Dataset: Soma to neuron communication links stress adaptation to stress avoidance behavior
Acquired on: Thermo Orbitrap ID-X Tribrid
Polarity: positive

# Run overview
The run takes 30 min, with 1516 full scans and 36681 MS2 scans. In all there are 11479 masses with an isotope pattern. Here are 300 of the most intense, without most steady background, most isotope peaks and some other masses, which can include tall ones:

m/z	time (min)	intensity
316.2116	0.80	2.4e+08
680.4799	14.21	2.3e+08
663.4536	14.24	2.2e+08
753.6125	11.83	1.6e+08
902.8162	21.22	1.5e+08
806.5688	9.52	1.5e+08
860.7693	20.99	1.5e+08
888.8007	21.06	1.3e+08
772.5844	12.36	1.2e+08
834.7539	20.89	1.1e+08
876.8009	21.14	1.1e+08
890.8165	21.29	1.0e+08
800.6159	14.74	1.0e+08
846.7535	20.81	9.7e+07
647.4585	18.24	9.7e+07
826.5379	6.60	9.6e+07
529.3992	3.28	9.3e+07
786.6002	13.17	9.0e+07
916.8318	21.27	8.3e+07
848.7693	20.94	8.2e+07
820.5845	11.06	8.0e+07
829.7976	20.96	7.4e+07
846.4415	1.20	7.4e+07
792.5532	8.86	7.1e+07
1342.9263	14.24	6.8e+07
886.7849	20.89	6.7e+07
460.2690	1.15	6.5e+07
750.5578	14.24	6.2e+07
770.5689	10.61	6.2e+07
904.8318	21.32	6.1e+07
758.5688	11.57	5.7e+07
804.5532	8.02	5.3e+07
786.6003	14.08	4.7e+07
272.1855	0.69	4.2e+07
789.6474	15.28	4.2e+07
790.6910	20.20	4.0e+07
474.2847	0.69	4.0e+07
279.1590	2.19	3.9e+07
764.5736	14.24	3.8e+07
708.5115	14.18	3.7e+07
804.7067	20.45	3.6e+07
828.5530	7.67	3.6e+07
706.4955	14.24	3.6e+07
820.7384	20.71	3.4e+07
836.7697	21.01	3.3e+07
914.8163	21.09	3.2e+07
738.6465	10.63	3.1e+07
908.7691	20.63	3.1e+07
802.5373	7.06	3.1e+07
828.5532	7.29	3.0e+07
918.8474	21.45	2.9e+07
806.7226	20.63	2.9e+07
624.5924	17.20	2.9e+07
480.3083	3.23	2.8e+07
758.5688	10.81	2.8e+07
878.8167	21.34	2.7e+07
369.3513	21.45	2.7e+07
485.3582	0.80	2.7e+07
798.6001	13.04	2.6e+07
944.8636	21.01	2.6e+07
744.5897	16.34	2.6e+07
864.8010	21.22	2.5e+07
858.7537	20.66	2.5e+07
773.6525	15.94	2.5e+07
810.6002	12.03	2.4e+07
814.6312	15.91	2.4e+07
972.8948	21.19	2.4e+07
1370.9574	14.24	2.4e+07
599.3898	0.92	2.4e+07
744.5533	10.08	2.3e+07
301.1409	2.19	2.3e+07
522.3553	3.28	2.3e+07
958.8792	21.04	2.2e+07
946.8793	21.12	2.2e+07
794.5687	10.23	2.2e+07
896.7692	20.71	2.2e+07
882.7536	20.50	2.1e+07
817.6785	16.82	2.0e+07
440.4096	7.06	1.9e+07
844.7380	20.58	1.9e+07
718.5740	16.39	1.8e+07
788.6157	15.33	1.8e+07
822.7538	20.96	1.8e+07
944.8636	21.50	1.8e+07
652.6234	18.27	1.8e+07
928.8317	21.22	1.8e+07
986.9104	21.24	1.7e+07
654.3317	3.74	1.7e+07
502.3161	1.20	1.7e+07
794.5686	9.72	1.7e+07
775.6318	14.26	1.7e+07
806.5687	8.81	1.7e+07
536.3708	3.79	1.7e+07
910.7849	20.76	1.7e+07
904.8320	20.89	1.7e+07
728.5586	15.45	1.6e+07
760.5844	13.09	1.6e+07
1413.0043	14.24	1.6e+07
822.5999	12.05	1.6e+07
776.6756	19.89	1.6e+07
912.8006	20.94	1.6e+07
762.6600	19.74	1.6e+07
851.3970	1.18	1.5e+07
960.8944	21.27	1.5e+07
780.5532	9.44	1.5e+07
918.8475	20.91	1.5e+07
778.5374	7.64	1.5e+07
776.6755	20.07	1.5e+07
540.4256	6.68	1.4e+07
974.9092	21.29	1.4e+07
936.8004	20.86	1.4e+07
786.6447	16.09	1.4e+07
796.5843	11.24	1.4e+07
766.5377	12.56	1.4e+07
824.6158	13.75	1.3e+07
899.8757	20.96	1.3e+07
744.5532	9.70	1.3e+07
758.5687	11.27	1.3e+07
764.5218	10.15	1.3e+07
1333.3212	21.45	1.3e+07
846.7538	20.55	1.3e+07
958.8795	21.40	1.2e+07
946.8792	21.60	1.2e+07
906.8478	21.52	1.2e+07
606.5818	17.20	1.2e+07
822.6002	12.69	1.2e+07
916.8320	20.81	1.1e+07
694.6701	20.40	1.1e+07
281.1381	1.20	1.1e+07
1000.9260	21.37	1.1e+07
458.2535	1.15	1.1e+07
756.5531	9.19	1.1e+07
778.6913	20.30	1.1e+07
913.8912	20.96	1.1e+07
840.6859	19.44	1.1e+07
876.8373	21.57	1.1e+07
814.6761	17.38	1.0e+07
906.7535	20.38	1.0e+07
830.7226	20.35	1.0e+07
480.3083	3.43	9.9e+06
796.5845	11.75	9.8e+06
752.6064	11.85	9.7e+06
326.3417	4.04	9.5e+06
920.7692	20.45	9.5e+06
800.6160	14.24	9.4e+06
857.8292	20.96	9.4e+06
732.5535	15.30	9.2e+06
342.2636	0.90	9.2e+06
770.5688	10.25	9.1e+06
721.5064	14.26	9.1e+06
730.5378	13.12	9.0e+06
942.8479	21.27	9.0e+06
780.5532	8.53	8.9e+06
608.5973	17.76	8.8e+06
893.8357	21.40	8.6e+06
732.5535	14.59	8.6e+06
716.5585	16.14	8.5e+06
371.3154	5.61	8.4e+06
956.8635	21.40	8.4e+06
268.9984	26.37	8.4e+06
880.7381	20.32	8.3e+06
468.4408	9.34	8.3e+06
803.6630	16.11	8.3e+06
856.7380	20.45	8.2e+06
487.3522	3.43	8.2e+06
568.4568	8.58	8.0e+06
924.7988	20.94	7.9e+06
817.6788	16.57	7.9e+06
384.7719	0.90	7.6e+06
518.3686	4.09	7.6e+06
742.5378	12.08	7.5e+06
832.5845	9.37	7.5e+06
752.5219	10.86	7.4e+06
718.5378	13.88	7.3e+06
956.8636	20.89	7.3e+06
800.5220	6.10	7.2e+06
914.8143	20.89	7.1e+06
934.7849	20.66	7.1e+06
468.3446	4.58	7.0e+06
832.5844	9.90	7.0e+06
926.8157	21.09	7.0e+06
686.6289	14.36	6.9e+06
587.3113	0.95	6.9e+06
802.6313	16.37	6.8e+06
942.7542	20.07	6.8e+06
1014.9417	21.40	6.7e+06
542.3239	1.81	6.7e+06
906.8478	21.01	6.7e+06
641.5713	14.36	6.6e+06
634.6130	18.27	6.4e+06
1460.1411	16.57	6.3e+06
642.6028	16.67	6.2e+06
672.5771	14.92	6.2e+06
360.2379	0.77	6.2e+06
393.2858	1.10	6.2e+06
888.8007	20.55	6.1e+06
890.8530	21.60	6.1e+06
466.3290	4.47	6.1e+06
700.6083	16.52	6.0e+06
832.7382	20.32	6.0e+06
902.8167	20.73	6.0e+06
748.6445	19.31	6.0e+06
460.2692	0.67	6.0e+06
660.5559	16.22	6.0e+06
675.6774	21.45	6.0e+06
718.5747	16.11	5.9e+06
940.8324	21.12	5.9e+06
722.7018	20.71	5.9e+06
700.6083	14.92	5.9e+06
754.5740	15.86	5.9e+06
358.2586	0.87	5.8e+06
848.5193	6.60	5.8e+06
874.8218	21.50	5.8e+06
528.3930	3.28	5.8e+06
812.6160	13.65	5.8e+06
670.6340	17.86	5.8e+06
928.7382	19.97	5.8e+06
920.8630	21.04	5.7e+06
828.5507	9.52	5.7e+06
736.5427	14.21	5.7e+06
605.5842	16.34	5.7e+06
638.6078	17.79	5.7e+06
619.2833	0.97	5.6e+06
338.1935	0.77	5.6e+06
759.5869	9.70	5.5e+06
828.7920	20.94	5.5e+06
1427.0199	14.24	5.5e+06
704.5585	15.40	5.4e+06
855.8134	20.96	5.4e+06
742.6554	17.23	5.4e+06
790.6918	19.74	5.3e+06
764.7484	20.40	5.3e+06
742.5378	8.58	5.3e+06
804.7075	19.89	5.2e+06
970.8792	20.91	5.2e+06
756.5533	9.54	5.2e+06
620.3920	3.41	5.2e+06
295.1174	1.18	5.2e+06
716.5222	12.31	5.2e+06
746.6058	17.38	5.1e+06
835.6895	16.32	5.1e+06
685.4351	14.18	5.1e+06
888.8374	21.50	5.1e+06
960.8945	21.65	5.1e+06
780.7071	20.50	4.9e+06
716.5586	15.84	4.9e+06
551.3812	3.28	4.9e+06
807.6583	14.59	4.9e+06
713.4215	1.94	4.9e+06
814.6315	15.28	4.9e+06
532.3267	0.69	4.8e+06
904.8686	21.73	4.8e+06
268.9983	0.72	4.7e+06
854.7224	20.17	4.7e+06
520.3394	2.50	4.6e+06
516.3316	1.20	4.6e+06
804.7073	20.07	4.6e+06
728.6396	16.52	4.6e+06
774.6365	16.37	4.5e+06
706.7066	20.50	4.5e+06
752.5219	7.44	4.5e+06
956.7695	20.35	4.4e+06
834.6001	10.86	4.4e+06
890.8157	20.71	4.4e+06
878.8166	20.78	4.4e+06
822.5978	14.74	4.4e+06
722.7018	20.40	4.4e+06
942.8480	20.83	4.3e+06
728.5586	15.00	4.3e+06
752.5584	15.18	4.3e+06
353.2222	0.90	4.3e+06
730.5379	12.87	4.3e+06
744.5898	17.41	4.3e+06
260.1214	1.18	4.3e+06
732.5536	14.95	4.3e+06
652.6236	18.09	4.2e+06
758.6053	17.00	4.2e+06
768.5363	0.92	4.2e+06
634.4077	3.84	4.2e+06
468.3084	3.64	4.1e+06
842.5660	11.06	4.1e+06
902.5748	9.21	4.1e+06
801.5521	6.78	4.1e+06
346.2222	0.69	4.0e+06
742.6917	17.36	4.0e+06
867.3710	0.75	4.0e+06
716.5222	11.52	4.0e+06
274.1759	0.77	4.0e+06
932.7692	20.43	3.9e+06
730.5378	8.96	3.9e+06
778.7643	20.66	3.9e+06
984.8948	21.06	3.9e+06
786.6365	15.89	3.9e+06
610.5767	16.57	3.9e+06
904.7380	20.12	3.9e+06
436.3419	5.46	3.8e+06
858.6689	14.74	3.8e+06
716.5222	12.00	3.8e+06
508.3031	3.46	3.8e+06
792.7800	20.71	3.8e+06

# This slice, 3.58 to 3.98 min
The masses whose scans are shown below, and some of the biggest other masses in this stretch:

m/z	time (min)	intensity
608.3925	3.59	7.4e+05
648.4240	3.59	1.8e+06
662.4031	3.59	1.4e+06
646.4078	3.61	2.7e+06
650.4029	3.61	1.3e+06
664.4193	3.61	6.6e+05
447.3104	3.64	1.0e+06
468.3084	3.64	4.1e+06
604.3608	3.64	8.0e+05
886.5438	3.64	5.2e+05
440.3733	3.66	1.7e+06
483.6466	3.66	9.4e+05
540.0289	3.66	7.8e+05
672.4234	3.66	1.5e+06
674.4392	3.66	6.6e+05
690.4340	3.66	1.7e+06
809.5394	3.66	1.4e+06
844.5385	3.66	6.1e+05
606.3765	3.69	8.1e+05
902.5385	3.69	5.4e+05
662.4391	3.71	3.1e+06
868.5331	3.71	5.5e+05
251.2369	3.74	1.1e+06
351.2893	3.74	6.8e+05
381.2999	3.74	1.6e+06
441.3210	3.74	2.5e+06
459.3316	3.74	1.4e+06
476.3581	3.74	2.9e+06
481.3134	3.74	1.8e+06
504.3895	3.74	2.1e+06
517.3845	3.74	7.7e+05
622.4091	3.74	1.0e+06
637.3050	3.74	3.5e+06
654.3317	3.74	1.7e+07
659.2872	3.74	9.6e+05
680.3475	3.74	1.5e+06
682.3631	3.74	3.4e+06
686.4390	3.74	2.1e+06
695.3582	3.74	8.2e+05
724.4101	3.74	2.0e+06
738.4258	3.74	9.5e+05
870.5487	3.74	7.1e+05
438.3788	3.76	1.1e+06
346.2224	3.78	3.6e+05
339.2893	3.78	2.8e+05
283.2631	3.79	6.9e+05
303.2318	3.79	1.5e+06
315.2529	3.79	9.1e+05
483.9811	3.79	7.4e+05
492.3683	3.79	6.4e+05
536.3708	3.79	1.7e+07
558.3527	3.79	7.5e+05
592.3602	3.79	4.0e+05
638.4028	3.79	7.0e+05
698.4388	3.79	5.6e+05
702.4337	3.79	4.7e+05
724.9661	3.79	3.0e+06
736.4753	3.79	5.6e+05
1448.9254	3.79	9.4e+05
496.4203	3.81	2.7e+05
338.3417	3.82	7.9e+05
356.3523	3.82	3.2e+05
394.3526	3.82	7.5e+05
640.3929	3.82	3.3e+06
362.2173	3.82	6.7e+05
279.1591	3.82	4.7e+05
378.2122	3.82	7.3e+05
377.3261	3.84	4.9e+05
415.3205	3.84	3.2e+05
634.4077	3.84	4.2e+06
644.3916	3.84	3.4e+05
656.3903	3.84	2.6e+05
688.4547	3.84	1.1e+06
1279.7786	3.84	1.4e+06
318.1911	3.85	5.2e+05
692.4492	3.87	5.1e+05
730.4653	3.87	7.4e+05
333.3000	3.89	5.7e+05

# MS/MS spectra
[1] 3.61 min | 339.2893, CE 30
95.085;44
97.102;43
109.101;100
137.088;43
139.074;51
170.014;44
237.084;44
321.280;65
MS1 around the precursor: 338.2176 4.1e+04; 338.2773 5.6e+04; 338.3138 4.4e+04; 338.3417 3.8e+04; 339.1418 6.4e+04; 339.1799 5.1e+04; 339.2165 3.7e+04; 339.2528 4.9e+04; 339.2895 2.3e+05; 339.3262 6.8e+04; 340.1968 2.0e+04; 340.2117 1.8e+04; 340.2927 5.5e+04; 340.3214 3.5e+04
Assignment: Ion formula C21H39O3+; adduct and structure open. Possibly formed in the source. The spectrum may be mixed.

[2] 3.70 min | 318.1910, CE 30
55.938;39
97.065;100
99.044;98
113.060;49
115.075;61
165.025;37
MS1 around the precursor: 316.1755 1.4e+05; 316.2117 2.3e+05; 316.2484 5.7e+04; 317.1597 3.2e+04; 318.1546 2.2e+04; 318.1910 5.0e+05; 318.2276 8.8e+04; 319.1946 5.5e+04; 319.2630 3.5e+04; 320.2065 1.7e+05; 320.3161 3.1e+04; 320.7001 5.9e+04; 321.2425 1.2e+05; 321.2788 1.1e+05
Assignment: Best ion formula, uncertain: C15H28NO6+.
Assigned peaks:
  115.075 C6H11O2+
  113.060 C6H9O2+
  99.044 C5H7O2+
  97.065 C6H9O+

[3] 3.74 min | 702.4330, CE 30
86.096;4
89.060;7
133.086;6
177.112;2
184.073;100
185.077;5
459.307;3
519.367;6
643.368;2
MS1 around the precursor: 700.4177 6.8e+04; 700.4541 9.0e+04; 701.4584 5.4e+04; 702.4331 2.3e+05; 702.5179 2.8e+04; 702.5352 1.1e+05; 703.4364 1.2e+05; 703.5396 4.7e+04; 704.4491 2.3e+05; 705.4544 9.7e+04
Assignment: Best ion formula, uncertain: C34H66NNaO10P+. This ion alone may not settle the call.
Assigned peaks:
  519.367 C31H51O6+

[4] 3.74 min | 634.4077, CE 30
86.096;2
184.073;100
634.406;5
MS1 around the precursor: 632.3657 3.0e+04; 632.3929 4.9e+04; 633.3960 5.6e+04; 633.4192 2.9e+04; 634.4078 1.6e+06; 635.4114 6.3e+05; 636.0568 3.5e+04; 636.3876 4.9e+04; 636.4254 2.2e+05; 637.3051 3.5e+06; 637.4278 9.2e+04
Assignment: Tentatively the lipid PC 24:2;O (C32H60NO9P, [M+H]+).
Assigned peaks:
  634.406 precursor
  184.073 C5H15NO4P+

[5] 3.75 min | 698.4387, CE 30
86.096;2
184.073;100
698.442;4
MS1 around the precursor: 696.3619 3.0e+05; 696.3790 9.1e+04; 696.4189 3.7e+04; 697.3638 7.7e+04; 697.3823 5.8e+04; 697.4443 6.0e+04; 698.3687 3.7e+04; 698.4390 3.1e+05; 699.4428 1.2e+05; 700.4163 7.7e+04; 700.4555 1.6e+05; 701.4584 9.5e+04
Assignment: Best ion formula, uncertain: C35H66NNaO9P+. Likely class: Glycerophospholipids. This ion alone may not settle the call.

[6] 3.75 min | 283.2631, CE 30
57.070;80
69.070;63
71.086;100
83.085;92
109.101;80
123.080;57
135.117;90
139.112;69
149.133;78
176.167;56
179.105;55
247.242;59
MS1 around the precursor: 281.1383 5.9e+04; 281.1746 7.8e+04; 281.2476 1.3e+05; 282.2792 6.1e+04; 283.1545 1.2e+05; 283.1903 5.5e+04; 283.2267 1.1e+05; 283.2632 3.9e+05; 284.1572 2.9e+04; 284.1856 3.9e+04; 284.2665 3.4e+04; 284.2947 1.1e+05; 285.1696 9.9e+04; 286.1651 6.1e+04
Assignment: C18H35O2+; most likely C18H34O2 as [M+H]+. No structure assigned. Likely class: Fatty Acyls.
Assigned peaks:
  247.242 C18H31+ loss of 2 H2O
  149.133 C11H17+
  139.112 C9H15O+ loss of C9H20O
  135.117 C10H15+
  123.080 C8H11O+
  109.101 C8H13+ loss of C10H22O2
  83.085 C6H11+
  71.086 C5H11+
  69.070 C5H9+
  57.070 C4H9+

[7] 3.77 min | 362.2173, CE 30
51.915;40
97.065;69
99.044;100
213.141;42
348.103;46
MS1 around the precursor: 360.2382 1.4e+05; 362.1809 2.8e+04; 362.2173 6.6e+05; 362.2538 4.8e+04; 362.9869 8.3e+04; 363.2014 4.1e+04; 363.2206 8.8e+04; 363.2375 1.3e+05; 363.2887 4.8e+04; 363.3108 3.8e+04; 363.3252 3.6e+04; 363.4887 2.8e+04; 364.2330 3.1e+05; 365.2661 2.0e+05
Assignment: Best ion formula, uncertain: C17H32NO7+. This scan alone may not settle the call.
Assigned peaks:
  99.044 C5H7O2+
  97.065 C6H9O+
Possible structures for C17H28O7 [M+NH4]+ (probability):
  [6-oxo-6-(2-prop-2-enoyloxyethoxy)hexyl] 6-hydroxyhexanoate, C=CC(=O)OCCOC(=O)CCCCCOC(=O)CCCCCO 0.28
  other 0.72

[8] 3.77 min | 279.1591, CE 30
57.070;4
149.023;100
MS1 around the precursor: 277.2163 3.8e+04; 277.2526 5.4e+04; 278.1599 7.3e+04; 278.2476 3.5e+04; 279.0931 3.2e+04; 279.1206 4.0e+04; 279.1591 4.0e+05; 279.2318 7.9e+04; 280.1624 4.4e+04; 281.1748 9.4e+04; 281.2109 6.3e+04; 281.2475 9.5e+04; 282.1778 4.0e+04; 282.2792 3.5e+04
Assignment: [M+H]+ of C16H22O4; a weak lead is Dibutyl phthalate, CCCCOC(=O)c1ccccc1C(=O)OCCCC or something close to it. Likely class: Benzene and substituted derivatives.
Assigned peaks:
  149.023 C8H5O3+ loss of C8H18O
  57.070 C4H9+
Possible structures for C16H22O4 [M+H]+ (probability):
  Dibutyl phthalate, CCCCOC(=O)c1ccccc1C(=O)OCCCC 0.32
  Diisobutyl phthalate, CC(C)COC(=O)c1ccccc1C(=O)OCC(C)C 0.09
  Octyl hydrogen phthalate, CCCCCCCCOC(=O)c1ccccc1C(=O)O 0.06
  MEHP, CCCCC(CC)COC(=O)c1ccccc1C(=O)O 0.03
  other 0.50

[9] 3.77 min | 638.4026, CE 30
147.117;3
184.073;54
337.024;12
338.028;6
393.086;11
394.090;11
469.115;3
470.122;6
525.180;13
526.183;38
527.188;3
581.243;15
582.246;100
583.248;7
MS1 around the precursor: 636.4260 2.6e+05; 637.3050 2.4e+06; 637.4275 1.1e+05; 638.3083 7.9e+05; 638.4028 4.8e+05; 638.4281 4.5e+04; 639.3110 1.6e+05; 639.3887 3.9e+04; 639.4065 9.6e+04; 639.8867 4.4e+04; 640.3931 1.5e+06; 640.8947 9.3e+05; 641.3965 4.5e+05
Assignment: Best ion formula, uncertain: C31H61NO10P+. Some main peaks are unassigned, so the spectrum may be mixed. The spectrum may be mixed.

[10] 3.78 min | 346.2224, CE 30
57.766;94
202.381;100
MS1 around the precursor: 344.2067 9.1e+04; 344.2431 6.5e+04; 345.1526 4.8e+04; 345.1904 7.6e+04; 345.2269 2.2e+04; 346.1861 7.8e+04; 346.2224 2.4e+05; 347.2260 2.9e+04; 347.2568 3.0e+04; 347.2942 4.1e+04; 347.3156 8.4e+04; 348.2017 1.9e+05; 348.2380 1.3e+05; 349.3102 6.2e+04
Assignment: Ion formula C17H32NO6+; adduct and structure open. This scan alone may not settle the call. Some main peaks are unassigned, so the spectrum may be mixed.

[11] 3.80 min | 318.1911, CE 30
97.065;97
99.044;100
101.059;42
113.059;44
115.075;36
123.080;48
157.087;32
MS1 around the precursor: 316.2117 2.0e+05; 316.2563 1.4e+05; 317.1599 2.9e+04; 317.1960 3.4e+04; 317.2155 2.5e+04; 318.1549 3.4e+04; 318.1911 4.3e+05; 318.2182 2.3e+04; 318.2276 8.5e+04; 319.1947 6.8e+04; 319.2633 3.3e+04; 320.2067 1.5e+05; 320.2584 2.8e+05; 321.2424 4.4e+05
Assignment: Best ion formula, uncertain: C15H28NO6+.
Assigned peaks:
  123.080 C8H11O+ loss of C7H17NO5
  115.075 C6H11O2+
  113.059 C6H9O2+
  101.059 C5H9O2+
  99.044 C5H7O2+
  97.065 C6H9O+

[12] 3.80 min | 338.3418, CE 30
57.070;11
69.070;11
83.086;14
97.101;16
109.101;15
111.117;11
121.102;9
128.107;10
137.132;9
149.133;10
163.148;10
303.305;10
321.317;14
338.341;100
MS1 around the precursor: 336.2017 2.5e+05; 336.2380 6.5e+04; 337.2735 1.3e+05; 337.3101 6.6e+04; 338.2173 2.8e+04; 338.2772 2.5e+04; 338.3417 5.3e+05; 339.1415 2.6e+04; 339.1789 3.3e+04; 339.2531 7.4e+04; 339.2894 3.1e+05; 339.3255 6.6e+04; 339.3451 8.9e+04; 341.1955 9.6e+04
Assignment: Ion formula C22H44NO+; adduct and structure open. Likely class: Fatty Acyls.
Assigned peaks:
  338.341 precursor
  163.148 C12H19+
  149.133 C11H17+
  137.132 C10H17+
  128.107 C7H14NO+
  121.102 C9H13+
  111.117 C8H15+
  109.101 C8H13+
  97.101 C7H13+
  83.086 C6H11+
  69.070 C5H9+
  57.070 C4H9+

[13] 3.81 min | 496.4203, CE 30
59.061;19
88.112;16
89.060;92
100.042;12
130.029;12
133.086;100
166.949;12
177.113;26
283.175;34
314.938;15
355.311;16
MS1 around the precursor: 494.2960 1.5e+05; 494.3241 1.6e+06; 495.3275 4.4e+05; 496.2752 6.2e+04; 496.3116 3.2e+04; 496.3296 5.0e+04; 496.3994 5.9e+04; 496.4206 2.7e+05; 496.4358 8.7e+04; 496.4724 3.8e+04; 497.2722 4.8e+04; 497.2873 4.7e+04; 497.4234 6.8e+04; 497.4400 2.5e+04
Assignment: C26H58NO7+; most likely C26H54O7 as [M+NH4]+. No structure assigned. The spectrum may be mixed.
Assigned peaks:
  283.175 C12H27O7+

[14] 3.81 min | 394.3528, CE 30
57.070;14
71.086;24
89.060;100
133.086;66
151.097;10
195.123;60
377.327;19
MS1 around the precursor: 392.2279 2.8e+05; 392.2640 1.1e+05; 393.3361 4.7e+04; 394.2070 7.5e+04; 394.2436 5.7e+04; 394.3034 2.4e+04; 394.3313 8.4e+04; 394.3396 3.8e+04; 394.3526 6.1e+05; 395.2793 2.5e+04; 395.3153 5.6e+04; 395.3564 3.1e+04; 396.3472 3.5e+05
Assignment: C21H48NO5+; most likely C21H44O5 as [M+NH4]+. No structure assigned. Likely class: Organooxygen compounds.
Assigned peaks:
  195.123 C8H19O5+ loss of C13H29N
  151.097 C6H15O4+
  71.086 C5H11+
  57.070 C4H9+

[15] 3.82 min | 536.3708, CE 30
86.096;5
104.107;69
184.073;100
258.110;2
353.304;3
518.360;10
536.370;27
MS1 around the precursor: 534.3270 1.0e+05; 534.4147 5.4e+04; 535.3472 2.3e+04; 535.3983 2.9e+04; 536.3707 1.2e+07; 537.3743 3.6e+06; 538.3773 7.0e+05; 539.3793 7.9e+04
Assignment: Lipid: LPC 19:1 (C27H54NO7P, [M+H]+).
Assigned peaks:
  536.370 precursor
  518.360 C27H53NO6P+ loss of H2O
  184.073 C5H15NO4P+
  104.107 C5H14NO+
  86.096 C5H12N+

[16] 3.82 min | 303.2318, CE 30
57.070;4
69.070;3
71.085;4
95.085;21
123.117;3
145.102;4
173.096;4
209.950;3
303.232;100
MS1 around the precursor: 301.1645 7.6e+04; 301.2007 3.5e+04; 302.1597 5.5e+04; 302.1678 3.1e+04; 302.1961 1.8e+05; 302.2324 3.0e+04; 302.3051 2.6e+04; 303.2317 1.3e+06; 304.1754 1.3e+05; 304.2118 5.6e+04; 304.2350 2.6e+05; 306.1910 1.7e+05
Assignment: Ion formula C20H31O2+; adduct and structure open.
Assigned peaks:
  303.232 precursor
  173.096 C12H13O+ loss of C8H18O
  145.102 C11H13+ loss of C9H18O2
  123.117 C9H15+ loss of C11H16O2
  95.085 C7H11+
  71.085 C5H11+
  69.070 C5H9+
  57.070 C4H9+

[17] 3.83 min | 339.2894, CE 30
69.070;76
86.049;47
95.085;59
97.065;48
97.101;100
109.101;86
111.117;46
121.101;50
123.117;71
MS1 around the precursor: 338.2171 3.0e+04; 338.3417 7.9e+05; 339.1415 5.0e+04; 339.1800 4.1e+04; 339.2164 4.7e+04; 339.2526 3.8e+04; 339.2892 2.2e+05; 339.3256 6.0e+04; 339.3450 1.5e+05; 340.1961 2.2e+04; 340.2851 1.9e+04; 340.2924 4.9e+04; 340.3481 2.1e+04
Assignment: Ion formula C21H39O3+; adduct and structure open. Possibly formed in the source.
Assigned peaks:
  123.117 C9H15+
  121.101 C9H13+
  111.117 C8H15+
  109.101 C8H13+
  97.101 C7H13+
  97.065 C6H9O+
  95.085 C7H11+
  69.070 C5H9+

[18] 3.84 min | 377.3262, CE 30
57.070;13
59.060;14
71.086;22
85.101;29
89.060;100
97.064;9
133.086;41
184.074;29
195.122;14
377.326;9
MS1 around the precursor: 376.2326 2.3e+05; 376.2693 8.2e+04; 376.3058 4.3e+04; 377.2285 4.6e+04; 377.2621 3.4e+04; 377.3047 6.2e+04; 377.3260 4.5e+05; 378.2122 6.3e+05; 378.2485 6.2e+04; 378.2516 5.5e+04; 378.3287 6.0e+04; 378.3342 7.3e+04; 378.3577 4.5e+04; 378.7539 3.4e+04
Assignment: Appears at about the same time as scan 14, and together they fit one molecule, C21H44O5, as [M+NH4]+ there and [M+H]+ here. [M+H]+ of C21H44O5; a weak lead is 2-[2-[2-(2-tridecoxyethoxy)ethoxy]ethoxy]ethanol, CCCCCCCCCCCCCOCCOCCOCCOCCO or something close to it. Likely class: Organooxygen compounds.
Assigned peaks:
  377.326 precursor
  195.122 C8H19O5+ loss of C13H26
  97.064 C6H9O+
  85.101 C6H13+
  71.086 C5H11+
  57.070 C4H9+

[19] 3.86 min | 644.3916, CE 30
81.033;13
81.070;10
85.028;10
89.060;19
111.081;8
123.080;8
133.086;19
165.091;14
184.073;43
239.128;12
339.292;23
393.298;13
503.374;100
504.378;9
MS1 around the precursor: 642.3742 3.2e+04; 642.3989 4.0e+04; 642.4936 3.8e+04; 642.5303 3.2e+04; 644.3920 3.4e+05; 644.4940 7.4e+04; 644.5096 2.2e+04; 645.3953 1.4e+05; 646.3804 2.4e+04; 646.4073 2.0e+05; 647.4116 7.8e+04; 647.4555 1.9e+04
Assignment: Best ion formula, uncertain: C33H59NO9P+.
Assigned peaks:
  393.298 C24H41O4+
  339.292 C24H37N+•
  239.128 C13H19O4+
  184.073 C5H15NO4P+
  165.091 C10H13O2+
  123.080 C8H11O+
  111.081 C7H11O+
  85.028 C4H5O2+
  81.070 C6H9+
  81.033 C5H5O+

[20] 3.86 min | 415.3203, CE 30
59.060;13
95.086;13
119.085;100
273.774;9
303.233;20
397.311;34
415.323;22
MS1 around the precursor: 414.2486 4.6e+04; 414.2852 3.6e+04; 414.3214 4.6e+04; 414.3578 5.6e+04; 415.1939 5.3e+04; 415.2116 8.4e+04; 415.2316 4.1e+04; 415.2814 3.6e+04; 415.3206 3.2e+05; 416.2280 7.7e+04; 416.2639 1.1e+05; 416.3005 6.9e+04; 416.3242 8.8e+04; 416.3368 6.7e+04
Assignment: Ion formula C27H43O3+; adduct and structure open. Likely class: Steroids and steroid derivatives.
Assigned peaks:
  415.323 precursor
  397.311 C27H41O2+ loss of H2O
  119.085 C9H11+
  95.086 C7H11+
Possible structures (probability):
  CC(CCCC(C)C1CCC2C3=CC=C4CC(O)CCC4(C)C3CCC21C)C(=O)O as [M+H]+ 0.07
  trihydroxycholestanoic acid, CC(CCCC(C)C1CCC2C3C(O)CC4CC(O)CCC4(C)C3CC(O)C12C)C(=O)O as [M+H-2H2O]+ 0.05
  other 0.88

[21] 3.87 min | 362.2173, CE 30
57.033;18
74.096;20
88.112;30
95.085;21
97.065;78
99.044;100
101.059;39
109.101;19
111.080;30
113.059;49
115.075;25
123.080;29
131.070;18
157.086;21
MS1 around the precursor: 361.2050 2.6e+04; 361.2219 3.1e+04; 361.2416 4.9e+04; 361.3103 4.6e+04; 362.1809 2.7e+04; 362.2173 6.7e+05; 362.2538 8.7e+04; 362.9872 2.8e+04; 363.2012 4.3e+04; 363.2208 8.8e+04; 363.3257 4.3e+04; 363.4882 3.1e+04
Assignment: Ion formula C17H32NO7+; adduct and structure open.
Assigned peaks:
  157.086 C8H13O3+
  131.070 C6H11O3+
  123.080 C8H11O+
  115.075 C6H11O2+
  113.059 C6H9O2+
  111.080 C7H11O+
  109.101 C8H13+
  101.059 C5H9O2+
  99.044 C5H7O2+
  97.065 C6H9O+
  95.085 C7H11+
  57.033 C3H5O+

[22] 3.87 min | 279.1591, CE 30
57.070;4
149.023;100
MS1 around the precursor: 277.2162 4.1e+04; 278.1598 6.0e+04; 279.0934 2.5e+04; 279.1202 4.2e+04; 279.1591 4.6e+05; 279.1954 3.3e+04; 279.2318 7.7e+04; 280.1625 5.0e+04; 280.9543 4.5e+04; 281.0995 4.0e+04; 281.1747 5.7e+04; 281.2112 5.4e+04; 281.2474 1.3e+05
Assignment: [M+H]+ of C16H22O4; a weak lead is Dibutyl phthalate, CCCCOC(=O)c1ccccc1C(=O)OCCCC or something close to it. Likely class: Benzene and substituted derivatives.
Assigned peaks:
  149.023 C8H5O3+ loss of C8H18O

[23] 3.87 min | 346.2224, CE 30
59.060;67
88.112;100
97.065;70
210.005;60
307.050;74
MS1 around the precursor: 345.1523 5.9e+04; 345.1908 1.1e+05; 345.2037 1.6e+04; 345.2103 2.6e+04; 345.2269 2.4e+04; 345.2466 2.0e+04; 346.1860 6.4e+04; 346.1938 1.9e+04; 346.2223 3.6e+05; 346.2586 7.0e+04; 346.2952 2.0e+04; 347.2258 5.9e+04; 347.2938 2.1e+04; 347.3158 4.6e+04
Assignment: Best ion formula, uncertain: C17H32NO6+. This scan alone may not settle the call. Some main peaks are unassigned, so the spectrum may be mixed.

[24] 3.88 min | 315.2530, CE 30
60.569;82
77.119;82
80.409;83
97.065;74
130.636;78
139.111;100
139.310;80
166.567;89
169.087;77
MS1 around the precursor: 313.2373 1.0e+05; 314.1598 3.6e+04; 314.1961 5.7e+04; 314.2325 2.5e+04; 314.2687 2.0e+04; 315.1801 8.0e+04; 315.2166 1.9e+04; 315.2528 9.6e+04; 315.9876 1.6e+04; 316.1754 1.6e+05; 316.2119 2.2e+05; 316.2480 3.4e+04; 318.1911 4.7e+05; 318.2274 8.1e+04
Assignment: Best ion formula, uncertain: C18H35O4+. This scan alone may not settle the call. Some main peaks are unassigned, so the spectrum may be mixed. The spectrum may be mixed.

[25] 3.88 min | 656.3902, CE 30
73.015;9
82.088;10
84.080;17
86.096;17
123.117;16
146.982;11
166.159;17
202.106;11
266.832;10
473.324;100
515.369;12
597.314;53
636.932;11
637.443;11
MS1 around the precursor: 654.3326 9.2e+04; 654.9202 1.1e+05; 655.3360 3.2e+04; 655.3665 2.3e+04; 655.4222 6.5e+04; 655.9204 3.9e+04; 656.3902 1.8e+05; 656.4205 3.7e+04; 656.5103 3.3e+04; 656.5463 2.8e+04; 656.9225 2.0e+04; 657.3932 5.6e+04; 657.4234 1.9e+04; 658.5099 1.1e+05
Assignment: Comes out with scan 4, and the two masses fit one molecule, C32H60NO9P, as [M+H]+ there and [M+Na]+ here. Tentatively the lipid PC 24:2;O (C32H60NO9P, [M+Na]+).
Assigned peaks:
  597.314 C29H51NaO9P+ loss of C3H9N
  515.369 C30H52NaO5+ loss of C2H8NO4P
  202.106 C9H16NO4+
  166.159 C11H20N+
  146.982 C2H5NaO4P+
  123.117 C9H15+
  86.096 C5H12N+
  84.080 C5H10N+

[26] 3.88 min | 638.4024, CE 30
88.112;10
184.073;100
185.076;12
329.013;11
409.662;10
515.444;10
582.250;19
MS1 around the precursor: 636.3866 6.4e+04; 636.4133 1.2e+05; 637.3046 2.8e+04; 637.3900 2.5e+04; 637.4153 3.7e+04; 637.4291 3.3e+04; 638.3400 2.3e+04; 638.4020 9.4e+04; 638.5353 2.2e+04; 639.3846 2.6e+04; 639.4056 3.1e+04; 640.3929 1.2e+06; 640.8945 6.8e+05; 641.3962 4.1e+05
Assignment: Ion formula C31H61NO10P+; adduct and structure open. This ion alone may not settle the call.
Assigned peaks:
  184.073 C5H15NO4P+
  88.112 C5H14N+

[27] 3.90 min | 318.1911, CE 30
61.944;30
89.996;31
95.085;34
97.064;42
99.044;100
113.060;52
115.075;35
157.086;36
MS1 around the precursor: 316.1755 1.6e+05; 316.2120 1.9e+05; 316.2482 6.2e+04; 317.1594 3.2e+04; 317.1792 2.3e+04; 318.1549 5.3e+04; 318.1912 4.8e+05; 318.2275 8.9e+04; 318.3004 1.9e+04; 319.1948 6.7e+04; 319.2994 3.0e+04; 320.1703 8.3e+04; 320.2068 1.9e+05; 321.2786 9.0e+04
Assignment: C15H28NO6+; most likely C15H24O6 as [M+NH4]+. No structure assigned.
Assigned peaks:
  157.086 C8H13O3+ loss of C7H15NO3
  115.075 C6H11O2+
  113.060 C6H9O2+
  99.044 C5H7O2+
  97.064 C6H9O+
  95.085 C7H11+

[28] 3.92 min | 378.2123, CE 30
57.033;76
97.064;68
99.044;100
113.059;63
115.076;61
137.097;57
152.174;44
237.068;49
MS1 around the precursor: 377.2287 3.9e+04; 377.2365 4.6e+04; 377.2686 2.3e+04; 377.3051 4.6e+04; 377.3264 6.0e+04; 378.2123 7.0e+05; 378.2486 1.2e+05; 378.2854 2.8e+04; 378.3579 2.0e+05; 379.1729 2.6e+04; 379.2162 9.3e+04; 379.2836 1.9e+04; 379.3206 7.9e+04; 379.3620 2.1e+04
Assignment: C17H32NO8+; most likely C17H28O8 as [M+NH4]+. No structure assigned. This scan alone may not settle the call.
Assigned peaks:
  115.076 C6H11O2+
  113.059 C6H9O2+
  99.044 C5H7O2+
  97.064 C6H9O+
  57.033 C3H5O+
Possible structures for C17H28O8 [M+NH4]+ (probability):
  C(OCC(COCC1CO1)(COCC1CO1)COCC1CO1)C1CO1 0.34
  CCC(=O)OCC(COC(=O)CC)(COC(=O)CC)COC(=O)CC 0.05
  other 0.61

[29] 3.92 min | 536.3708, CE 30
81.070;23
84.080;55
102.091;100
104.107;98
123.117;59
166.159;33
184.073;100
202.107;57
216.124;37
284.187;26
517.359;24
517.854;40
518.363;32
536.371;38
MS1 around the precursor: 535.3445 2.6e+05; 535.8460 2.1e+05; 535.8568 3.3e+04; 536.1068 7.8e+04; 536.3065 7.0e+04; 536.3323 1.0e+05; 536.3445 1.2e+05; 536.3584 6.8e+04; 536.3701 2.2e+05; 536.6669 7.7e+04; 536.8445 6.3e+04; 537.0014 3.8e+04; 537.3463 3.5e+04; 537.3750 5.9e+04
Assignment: C27H55NO7P+; most likely C27H54NO7P as [M+H]+. No structure assigned. Likely class: Glycerophospholipids. The spectrum may be mixed.
Assigned peaks:
  536.371 precursor
  202.107 C9H16NO4+
  184.073 C5H15NO4P+
  166.159 C11H20N+
  123.117 C9H15+
  104.107 C5H14NO+
  102.091 C5H12NO+
  84.080 C5H10N+
  81.070 C6H9+

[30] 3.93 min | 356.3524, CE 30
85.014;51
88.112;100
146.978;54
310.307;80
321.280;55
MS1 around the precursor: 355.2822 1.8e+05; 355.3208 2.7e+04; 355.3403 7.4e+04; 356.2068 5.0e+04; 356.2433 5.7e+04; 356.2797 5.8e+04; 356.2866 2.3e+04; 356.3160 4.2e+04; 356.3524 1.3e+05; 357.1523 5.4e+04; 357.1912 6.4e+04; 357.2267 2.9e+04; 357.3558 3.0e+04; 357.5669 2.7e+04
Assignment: Best ion formula, uncertain: C22H46NO2+. Some main peaks are unassigned, so the spectrum may be mixed. The spectrum may be mixed.

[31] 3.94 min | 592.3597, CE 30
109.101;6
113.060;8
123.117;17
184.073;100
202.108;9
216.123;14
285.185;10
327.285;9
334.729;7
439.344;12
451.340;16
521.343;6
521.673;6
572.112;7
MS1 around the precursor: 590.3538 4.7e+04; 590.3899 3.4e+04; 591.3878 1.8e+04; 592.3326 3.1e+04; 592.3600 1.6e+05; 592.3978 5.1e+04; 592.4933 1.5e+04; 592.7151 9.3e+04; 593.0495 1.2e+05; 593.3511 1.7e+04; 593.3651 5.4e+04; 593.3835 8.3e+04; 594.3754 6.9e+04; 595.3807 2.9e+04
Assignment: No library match. Formula: undetermined. By mass alone: 123.117 C9H15+, 113.060 C6H9O2+, 109.101 C8H13+. The spectrum may be mixed.

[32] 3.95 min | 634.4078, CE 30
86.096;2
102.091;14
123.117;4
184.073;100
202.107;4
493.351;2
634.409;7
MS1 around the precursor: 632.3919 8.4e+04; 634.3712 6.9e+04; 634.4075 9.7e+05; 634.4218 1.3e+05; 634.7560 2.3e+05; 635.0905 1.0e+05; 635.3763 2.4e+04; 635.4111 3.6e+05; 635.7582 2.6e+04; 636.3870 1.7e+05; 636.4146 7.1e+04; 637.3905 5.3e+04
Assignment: C32H61NO9P+; most likely C32H60NO9P as [M+H]+. No structure assigned. Likely class: Glycerophospholipids.
Assigned peaks:
  634.409 precursor
  202.107 C9H16NO4+
  184.073 C5H15NO4P+
  102.091 C5H12NO+

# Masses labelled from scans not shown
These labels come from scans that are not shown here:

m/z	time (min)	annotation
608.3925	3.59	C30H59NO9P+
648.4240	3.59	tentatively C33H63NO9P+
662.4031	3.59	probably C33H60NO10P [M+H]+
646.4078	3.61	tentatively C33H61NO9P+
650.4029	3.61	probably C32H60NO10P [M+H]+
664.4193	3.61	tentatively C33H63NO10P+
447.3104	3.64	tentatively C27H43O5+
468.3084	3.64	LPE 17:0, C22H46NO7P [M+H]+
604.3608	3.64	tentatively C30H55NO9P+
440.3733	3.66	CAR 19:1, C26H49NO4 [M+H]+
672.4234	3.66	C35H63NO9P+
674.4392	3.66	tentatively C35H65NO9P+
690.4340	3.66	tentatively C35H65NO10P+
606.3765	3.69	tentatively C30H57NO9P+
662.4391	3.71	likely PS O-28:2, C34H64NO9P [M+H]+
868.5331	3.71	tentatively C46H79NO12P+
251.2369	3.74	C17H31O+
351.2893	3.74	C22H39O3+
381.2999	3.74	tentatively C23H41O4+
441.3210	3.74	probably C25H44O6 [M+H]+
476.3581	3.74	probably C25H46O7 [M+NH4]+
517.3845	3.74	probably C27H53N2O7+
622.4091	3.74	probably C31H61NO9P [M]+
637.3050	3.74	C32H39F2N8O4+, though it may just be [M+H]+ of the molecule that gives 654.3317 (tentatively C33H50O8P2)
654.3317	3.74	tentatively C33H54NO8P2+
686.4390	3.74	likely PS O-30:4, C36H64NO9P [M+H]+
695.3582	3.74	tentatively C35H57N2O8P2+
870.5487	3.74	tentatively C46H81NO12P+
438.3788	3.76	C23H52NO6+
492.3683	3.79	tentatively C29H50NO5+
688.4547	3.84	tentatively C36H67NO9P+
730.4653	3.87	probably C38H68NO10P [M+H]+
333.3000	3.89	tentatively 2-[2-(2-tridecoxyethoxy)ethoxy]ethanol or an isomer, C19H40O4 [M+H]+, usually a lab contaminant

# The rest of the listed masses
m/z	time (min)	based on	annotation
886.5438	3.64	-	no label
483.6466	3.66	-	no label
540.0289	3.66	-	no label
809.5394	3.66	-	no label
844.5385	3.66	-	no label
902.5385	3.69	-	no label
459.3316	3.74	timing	probably [M+H]+ of the molecule that gives 476.3581 (C25H46O7)
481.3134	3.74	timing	probably [M+Na]+ of the molecule that gives 476.3581 (C25H46O7)
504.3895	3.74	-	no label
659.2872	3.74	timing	probably [M+Na]+ of the molecule that gives 654.3317 (tentatively C33H50O8P2)
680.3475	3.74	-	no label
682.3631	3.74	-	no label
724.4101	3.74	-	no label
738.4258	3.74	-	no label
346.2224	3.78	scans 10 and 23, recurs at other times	probably C17H32NO6+ (the spectrum may be mixed) (perhaps background, or a peak's tail)
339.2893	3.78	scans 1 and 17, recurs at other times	probably C21H39O3+ (the spectrum may be mixed) (perhaps background, or a peak's tail)
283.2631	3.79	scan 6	probably C18H34O2 [M+H]+
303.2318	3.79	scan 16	C20H31O2+
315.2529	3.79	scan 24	tentatively C18H35O4+ (the spectrum may be mixed)
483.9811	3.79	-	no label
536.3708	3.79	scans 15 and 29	LPC 19:1, C27H54NO7P [M+H]+
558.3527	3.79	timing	probably [M+Na]+ of the molecule that gives 536.3708 (LPC 19:1)
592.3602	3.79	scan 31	no label
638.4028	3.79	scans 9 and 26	tentatively C31H61NO10P+ (the spectrum may be mixed)
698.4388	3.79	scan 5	tentatively C35H66NNaO9P+
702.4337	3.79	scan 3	tentatively C34H66NNaO10P+
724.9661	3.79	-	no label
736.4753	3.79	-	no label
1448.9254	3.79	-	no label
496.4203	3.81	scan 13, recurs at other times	probably C26H54O7 [M+NH4]+ (the spectrum may be mixed) (perhaps background, or a peak's tail)
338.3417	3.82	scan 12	C22H44NO+
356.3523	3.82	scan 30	tentatively C22H46NO2+ (the spectrum may be mixed)
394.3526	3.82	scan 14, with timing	probably [M+NH4]+ of the molecule that gives 377.3261 (C21H44O5), usually a lab contaminant
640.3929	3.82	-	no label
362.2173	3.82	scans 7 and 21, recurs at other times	tentatively C17H32NO7+ (perhaps background, or a peak's tail)
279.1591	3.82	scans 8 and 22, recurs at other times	tentatively Dibutyl phthalate or an isomer, C16H22O4 [M+H]+, usually a lab contaminant (perhaps background, or a peak's tail)
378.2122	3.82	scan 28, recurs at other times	probably C17H28O8 [M+NH4]+ (perhaps background, or a peak's tail)
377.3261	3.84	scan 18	tentatively 2-[2-[2-(2-tridecoxyethoxy)ethoxy]ethoxy]ethanol or an isomer, C21H44O5 [M+H]+, usually a lab contaminant
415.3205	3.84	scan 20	C27H43O3+
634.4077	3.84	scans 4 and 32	tentatively PC 24:2;O, C32H60NO9P [M+H]+
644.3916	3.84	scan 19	tentatively C33H59NO9P+
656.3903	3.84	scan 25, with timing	probably [M+Na]+ of the molecule that gives 634.4077 (tentatively PC 24:2;O)
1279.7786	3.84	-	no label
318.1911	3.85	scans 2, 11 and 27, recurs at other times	probably C15H24O6 [M+NH4]+ (perhaps background, or a peak's tail)
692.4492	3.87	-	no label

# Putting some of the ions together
- At 3.74 min, 3 masses probably come from one molecule, C25H46O7: 476.3581 [M+NH4]+, 459.3316 [M+H]+ and 481.3134 [M+Na]+.
- At 3.74 min, 2 masses probably come from one molecule, C33H50O8P2: 654.3317 [M+NH4]+ and 659.2872 [M+Na]+.
- At 3.79 min, 2 masses probably come from one molecule, LPC 19:1 (C27H54NO7P): 536.3708 [M+H]+ and 558.3527 [M+Na]+.
- At 3.84 min, 2 masses probably come from one molecule, tentatively PC 24:2;O (C32H60NO9P): 634.4077 [M+H]+ and 656.3903 [M+Na]+.
- At 3.84 min, 2 masses probably come from one molecule, tentatively 2-[2-[2-(2-tridecoxyethoxy)ethoxy]ethoxy]ethanol or an isomer (C21H44O5), usually a lab contaminant: 377.3261 [M+H]+ and 394.3526 [M+NH4]+.